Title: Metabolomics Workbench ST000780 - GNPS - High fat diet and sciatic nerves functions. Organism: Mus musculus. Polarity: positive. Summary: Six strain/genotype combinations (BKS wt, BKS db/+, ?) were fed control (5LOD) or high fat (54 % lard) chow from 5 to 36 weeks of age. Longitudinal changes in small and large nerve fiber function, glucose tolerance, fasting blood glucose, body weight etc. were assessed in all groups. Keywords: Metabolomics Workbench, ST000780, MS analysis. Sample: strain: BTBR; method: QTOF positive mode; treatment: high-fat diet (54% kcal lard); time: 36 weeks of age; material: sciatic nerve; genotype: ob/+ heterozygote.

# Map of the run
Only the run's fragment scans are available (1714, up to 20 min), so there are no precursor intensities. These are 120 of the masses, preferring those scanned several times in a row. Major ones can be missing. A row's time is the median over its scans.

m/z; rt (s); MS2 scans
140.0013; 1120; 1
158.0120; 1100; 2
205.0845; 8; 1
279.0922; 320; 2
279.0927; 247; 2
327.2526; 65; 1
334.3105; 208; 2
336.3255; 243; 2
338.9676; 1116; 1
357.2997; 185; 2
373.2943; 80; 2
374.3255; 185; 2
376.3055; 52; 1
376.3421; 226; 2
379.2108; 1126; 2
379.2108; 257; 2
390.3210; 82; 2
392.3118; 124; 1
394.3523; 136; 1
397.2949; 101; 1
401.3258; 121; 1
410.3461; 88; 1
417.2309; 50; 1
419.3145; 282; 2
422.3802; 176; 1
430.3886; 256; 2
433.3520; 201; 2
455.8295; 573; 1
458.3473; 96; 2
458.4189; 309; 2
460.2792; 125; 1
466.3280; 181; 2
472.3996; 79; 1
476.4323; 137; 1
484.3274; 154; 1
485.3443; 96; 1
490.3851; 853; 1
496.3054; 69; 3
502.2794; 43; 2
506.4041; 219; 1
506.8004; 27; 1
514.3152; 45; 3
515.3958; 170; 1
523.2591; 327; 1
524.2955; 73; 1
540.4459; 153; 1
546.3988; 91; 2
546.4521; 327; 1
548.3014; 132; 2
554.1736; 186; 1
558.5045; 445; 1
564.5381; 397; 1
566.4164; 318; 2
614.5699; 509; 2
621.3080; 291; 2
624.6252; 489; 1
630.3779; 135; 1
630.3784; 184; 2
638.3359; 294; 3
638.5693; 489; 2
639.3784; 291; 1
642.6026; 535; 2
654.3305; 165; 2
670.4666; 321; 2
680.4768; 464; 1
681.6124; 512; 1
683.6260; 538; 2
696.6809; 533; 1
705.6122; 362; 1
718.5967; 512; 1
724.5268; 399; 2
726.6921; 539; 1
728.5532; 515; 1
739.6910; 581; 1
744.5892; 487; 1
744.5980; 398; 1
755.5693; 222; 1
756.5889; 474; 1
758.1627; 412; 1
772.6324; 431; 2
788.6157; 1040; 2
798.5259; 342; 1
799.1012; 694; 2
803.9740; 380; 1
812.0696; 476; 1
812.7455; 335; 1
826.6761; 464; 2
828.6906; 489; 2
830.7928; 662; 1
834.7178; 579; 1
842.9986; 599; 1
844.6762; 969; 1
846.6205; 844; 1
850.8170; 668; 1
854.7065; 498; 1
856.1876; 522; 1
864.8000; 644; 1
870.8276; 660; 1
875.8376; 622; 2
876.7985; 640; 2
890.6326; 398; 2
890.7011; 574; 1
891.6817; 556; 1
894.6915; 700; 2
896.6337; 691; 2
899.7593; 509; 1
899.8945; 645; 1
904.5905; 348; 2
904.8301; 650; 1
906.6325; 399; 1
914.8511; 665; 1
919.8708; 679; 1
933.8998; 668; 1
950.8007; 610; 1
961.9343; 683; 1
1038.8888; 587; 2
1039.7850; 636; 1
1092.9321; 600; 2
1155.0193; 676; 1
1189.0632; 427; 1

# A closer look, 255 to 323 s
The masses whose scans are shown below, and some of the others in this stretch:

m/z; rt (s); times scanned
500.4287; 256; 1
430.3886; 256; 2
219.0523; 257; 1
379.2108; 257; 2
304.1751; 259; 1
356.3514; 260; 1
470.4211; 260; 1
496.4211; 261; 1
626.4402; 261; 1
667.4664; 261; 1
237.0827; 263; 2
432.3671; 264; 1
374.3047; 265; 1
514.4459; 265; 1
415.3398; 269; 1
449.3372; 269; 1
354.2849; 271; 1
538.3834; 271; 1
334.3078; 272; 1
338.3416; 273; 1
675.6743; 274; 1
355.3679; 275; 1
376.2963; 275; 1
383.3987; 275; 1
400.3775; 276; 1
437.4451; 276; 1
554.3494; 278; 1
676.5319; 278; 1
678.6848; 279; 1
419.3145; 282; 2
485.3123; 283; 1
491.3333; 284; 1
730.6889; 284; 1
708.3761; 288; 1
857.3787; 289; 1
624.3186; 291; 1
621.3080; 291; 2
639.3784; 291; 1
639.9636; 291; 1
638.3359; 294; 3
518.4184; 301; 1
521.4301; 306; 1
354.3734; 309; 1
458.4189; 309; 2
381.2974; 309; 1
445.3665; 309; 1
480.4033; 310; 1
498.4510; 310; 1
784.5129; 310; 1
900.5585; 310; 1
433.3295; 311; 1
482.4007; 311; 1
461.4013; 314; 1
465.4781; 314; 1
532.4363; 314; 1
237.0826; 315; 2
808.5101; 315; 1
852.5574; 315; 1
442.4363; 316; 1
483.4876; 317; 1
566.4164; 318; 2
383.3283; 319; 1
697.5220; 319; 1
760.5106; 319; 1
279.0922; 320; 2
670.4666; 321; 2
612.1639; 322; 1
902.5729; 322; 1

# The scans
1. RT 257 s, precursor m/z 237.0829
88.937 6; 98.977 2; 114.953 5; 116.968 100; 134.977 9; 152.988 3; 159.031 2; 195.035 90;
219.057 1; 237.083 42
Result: Likely inorganic or metal-containing ion.

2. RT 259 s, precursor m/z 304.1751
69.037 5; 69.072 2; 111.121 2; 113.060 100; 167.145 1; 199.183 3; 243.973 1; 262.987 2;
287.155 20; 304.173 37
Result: Best ion formula, uncertain: C14H26NO6+. This spectrum alone may not be enough to confirm it.
Peak formulas, by exact mass:
304.173: precursor
113.060: C6H9O2+
Possible structures for C14H22O6 [M+NH4]+ (probability):
C=C(C)C(=O)OCCOCCOCCOC(=O)C(=C)C 38%
none of these 62%

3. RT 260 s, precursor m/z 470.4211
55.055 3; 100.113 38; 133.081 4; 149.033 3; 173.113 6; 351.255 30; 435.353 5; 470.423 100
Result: Ion formula C28H56NO4+; adduct and structure open. A better scan would help confirm this.

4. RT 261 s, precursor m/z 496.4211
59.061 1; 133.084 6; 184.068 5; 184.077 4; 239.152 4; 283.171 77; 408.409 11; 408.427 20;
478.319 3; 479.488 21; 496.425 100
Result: Best ion formula, uncertain: C26H58NO7+.

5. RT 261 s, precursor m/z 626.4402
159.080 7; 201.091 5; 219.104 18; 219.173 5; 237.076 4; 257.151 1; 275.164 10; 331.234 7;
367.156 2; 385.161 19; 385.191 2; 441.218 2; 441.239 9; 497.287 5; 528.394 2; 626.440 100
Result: Best ion formula, uncertain: C38H60NO6+. A better scan would help confirm this.
Peak formulas, by exact mass:
626.440: precursor
275.164: C17H23O3+
237.076: C12H13O5+
219.104: C16H13N+•
201.091: C13H13O2+
159.080: C11H11O+

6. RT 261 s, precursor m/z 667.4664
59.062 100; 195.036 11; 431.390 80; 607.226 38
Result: Best ion formula, uncertain: C40H63N2O6+. This ion alone may not settle the call.

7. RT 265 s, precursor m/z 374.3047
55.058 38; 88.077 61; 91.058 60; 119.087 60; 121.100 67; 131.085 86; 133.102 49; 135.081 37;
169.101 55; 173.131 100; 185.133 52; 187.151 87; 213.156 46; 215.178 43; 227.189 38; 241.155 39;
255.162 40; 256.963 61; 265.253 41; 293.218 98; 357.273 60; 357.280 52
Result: Mass differences fit NH3 to 357.280. Small ions: 133.102 C10H13+, 88.077 C4H10NO+.

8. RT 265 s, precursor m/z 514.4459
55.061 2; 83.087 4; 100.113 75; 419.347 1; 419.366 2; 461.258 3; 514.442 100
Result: Small ions: 100.113 C6H14N+. Formula candidates: C30H60NO5+, score 0.52.

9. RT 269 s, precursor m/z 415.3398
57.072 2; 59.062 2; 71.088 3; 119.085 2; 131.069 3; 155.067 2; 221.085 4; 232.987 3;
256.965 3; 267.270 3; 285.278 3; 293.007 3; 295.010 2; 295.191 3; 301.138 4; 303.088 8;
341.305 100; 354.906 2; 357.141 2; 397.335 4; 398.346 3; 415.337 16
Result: Ion C24H47O5+, likely [M+H]+ of C24H46O5; structure open. A better scan would help confirm this.
Peak formulas, by exact mass:
341.305: C21H41O3+ (loss of C3H6O2)

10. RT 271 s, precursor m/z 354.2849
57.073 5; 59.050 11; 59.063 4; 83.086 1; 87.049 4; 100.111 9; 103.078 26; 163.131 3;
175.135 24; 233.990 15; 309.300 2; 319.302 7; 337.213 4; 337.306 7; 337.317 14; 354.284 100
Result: Best ion formula, uncertain: C17H40NO6+. A better scan would help confirm this.

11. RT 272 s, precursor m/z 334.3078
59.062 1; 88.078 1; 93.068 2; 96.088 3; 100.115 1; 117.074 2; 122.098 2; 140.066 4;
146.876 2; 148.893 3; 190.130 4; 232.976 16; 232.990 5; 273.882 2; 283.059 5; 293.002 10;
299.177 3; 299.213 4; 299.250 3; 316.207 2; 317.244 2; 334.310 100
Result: Best ion formula, uncertain: C22H40NO+. A better scan would help confirm this.

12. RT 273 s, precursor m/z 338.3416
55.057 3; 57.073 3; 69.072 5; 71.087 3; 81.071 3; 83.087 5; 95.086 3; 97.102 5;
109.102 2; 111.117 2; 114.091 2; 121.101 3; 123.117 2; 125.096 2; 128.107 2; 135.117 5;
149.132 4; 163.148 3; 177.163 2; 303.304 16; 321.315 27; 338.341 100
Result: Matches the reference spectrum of FA 22:1 amide: C22H43NO, ion [M+H]+. Compound class: fatty acid amide.
Peak formulas, by exact mass:
338.341: precursor
321.315: C22H41O+ (loss of NH3)
303.304: C22H39+ (loss of H2O + NH3)
177.163: C13H21+
163.148: C12H19+
149.132: C11H17+
135.117: C10H15+
128.107: C7H14NO+
125.096: C8H13O+
123.117: C9H15+
121.101: C9H13+
114.091: C6H12NO+
111.117: C8H15+
109.102: C8H13+
97.102: C7H13+
95.086: C7H11+
83.087: C6H11+
81.071: C6H9+

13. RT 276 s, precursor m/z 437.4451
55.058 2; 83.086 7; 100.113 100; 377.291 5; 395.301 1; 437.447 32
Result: Ion C28H57N2O+, likely [M+H]+ of C28H56N2O; structure open.
Peak formulas, by exact mass:
437.447: precursor
100.113: C6H14N+
83.086: C6H11+

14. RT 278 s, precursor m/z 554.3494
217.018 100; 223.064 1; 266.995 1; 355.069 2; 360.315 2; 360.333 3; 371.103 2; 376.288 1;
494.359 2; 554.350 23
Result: Formula candidates: C30H52NO6S+, score 0.19.

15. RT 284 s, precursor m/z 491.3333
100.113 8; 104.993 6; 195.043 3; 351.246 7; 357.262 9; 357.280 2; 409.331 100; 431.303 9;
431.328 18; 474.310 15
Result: Mass differences fit NH3 to 474.310. Small ions: 100.113 C6H14N+.

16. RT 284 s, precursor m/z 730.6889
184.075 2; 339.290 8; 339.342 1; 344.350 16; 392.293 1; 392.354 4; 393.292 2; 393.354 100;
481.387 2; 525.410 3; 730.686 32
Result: Formula candidates: C44H92NO6+, score 0.48.

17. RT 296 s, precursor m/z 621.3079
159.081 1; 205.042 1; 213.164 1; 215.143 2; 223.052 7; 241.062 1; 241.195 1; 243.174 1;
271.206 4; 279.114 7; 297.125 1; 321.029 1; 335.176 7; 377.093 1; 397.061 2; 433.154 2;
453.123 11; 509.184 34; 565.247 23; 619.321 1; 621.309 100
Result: Ion C33H51O7P2+, likely [M+H]+ of C33H50O7P2; structure open. Class: Benzene and substituted derivatives.
Peak formulas, by exact mass:
621.309: precursor
565.247: C29H43O7P2+ (loss of C4H8)
509.184: C25H35O7P2+
453.123: C21H27O7P2+
433.154: C19H31O7P2+
397.061: C17H19O7P2+
271.206: C19H27O+
223.052: C11H12O3P+
215.143: C15H19O+

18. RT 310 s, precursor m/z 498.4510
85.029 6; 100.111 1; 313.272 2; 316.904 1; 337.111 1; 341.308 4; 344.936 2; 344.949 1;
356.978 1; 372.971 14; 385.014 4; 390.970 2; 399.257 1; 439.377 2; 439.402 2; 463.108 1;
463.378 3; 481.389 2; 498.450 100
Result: Best ion formula, uncertain: C30H60NO4+.

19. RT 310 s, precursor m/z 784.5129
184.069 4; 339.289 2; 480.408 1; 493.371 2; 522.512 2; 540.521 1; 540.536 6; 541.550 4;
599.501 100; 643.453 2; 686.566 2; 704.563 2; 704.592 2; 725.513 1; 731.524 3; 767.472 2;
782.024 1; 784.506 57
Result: PS 36:4, C42H74NO10P, [M+H]+; phosphatidylserine by its class-specific fragments.
Peak formulas, by exact mass:
784.506: precursor
540.536: C34H70NO3+

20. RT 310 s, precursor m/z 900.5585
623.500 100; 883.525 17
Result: Ion C47H83NO13P+, likely [M+NH4]+ of C47H79O13P; structure open. Class: Glycerophospholipids.

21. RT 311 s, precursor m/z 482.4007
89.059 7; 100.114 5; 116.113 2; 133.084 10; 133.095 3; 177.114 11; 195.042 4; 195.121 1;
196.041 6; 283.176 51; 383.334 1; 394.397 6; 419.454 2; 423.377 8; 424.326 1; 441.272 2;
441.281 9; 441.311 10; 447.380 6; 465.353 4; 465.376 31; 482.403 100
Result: Mass differences fit NH3 to 465.376. Small ions: 89.059 C4H9O2+.

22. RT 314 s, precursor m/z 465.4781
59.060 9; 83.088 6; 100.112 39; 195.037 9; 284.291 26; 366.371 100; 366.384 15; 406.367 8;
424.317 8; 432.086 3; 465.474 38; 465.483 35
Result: Small ions: 100.112 C6H14N+, 59.060 C2H7N2+.

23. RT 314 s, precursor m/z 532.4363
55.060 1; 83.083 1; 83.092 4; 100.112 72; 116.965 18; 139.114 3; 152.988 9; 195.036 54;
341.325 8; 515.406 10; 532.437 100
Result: Small ions: 100.112 C6H14N+. Formula candidates: C30H62NO4S+, score 0.30.

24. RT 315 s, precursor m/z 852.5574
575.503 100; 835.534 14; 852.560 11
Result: Ion C43H83NO13P+, likely [M+NH4]+ of C43H79O13P; structure open. Class: Glycerophospholipids.
Peak formulas, by exact mass:
852.560: precursor
835.534: C43H80O13P+ (loss of NH3)
575.503: C37H67O4+

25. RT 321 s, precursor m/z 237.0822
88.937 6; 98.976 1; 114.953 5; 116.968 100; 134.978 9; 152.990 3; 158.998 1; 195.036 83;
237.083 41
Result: Likely inorganic or metal-containing ion.

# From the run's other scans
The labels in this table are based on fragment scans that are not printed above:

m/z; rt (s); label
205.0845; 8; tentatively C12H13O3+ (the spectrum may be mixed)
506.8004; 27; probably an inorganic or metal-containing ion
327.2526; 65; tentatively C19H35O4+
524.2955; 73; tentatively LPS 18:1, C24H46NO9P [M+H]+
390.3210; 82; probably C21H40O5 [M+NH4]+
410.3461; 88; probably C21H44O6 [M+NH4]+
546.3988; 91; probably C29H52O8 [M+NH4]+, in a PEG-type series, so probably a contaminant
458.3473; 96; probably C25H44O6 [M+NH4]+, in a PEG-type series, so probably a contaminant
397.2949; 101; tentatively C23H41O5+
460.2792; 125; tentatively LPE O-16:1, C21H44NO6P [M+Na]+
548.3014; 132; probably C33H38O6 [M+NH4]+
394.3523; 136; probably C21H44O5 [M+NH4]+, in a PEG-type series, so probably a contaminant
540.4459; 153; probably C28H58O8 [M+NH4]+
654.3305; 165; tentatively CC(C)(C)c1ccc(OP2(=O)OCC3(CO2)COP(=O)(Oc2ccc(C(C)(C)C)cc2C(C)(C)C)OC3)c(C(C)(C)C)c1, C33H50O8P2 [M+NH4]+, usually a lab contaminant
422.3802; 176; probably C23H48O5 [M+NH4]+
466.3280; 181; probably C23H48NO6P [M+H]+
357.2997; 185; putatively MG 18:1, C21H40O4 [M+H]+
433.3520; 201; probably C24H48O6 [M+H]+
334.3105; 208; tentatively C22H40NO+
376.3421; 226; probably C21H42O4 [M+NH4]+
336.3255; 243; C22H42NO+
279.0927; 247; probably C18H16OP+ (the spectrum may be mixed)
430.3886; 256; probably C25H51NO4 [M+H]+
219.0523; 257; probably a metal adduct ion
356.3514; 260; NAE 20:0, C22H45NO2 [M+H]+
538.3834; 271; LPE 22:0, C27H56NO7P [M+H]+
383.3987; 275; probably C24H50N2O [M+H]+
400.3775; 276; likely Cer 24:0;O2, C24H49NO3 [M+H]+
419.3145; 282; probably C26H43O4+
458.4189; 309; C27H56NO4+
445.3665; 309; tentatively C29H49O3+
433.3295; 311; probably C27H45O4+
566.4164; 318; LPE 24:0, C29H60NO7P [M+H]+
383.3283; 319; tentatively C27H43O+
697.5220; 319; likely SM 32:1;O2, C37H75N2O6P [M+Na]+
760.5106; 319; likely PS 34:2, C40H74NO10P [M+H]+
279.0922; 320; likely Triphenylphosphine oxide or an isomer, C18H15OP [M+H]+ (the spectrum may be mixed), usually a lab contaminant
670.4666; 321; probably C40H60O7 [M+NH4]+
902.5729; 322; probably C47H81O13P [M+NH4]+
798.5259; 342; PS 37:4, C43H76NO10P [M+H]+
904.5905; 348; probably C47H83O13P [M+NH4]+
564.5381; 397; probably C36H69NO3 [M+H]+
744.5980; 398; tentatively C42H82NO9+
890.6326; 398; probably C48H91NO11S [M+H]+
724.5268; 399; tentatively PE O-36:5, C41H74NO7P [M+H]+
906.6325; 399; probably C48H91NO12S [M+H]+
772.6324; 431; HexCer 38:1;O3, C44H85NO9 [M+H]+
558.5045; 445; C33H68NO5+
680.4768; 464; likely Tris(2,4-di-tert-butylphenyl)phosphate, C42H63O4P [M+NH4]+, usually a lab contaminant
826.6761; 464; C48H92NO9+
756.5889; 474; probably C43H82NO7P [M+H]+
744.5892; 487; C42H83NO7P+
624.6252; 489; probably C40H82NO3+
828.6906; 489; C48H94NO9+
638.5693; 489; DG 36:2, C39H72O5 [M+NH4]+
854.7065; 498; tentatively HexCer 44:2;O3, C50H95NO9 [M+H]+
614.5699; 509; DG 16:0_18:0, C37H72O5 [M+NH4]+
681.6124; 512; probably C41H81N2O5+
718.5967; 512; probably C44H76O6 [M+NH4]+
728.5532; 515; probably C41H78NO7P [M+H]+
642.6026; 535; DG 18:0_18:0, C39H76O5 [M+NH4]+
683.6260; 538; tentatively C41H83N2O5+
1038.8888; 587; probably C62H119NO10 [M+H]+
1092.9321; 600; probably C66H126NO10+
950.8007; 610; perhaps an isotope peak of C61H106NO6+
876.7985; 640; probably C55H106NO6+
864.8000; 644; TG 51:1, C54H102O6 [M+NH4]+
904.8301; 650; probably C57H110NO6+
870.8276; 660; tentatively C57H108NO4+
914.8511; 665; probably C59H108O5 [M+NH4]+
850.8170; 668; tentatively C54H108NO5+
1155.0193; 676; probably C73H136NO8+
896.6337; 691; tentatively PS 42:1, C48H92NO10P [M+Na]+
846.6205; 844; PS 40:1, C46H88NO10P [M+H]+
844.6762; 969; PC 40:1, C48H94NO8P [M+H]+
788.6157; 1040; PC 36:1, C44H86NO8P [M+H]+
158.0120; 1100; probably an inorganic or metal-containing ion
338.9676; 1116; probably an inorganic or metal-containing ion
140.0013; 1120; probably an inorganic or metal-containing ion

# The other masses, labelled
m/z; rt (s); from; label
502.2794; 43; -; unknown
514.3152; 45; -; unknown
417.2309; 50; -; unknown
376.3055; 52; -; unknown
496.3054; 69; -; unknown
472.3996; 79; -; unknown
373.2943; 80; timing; probably [M+H]+ of the molecule that gives 390.3210 (C21H40O5)
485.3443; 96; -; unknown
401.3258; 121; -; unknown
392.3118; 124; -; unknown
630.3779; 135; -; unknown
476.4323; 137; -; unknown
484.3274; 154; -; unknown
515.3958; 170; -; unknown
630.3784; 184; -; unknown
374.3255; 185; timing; probably [M+NH4]+ of the molecule that gives 357.2997 (putatively MG 18:1)
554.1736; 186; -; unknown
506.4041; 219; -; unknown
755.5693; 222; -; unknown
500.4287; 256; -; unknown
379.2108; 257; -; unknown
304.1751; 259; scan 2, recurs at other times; tentatively C14H26NO6+ (perhaps background, or a peak's tail)
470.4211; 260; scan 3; probably C28H56NO4+
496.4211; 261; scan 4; tentatively C26H58NO7+
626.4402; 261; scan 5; tentatively C38H60NO6+
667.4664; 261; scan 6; tentatively C40H63N2O6+
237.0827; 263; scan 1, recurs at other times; probably an inorganic or metal-containing ion (perhaps background, or a peak's tail)
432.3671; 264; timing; probably [M+NH4]+ of the molecule that gives 415.3398 (C24H46O5)
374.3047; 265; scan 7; unknown
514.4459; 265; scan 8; unknown
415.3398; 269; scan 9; probably C24H46O5 [M+H]+
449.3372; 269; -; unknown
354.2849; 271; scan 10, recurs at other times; tentatively C17H40NO6+ (perhaps background, or a peak's tail)
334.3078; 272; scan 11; tentatively C22H40NO+
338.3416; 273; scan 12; putatively FA 22:1 amide, C22H43NO [M+H]+, usually a lab contaminant
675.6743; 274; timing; probably [2M+H]+ of the molecule that gives 338.3416 (putatively FA 22:1 amide), usually a lab contaminant
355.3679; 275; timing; probably [M+NH4]+ of the molecule that gives 338.3416 (putatively FA 22:1 amide), usually a lab contaminant
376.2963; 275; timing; probably [M+K]+ of the molecule that gives 338.3416 (putatively FA 22:1 amide), usually a lab contaminant
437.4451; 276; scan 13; probably C28H56N2O [M+H]+
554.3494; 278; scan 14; unknown
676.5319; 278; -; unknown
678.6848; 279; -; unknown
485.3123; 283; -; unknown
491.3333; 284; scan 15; unknown
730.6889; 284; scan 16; unknown
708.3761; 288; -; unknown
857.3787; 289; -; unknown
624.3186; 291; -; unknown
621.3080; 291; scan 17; probably C33H50O7P2 [M+H]+
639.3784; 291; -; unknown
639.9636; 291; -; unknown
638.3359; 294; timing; probably [M+NH4]+ of the molecule that gives 621.3080 (C33H50O7P2)
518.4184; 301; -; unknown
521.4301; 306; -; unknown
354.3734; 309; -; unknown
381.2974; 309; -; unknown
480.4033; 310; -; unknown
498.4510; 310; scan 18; tentatively C30H60NO4+
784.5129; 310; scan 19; PS 36:4, C42H74NO10P [M+H]+
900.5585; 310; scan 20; probably C47H79O13P [M+NH4]+
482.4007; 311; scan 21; unknown
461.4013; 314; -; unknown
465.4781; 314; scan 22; unknown
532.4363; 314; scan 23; unknown
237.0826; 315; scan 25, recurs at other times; probably an inorganic or metal-containing ion (perhaps background, or a peak's tail)
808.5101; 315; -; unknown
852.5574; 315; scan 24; probably C43H79O13P [M+NH4]+
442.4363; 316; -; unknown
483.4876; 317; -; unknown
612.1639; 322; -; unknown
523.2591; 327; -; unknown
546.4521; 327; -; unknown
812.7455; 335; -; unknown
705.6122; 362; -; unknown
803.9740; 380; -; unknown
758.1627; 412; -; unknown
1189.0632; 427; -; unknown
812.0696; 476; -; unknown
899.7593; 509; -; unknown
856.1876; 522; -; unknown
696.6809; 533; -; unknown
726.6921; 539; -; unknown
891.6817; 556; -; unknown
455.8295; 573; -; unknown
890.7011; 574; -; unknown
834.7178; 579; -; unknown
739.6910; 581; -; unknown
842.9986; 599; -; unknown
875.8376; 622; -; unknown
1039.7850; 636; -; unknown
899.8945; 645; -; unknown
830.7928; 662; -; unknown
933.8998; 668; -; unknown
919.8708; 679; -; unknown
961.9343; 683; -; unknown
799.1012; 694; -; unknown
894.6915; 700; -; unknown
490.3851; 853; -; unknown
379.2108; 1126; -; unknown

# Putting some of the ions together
- At 82 s, 2 masses probably come from one molecule, C21H40O5: 390.3210 [M+NH4]+ and 373.2943 [M+H]+.
- At 185 s, 2 masses probably come from one molecule, putatively MG 18:1 (C21H40O4): 357.2997 [M+H]+ and 374.3255 [M+NH4]+.
- At 269 s, 2 masses probably come from one molecule, C24H46O5: 415.3398 [M+H]+ and 432.3671 [M+NH4]+.
- At 273 s, 4 masses probably come from one molecule, putatively FA 22:1 amide (C22H43NO), usually a lab contaminant: 338.3416 [M+H]+, 355.3679 [M+NH4]+, 376.2963 [M+K]+ and 675.6743 [2M+H]+.
- At 291 s, 2 masses probably come from one molecule, C33H50O7P2: 621.3080 [M+H]+ and 638.3359 [M+NH4]+.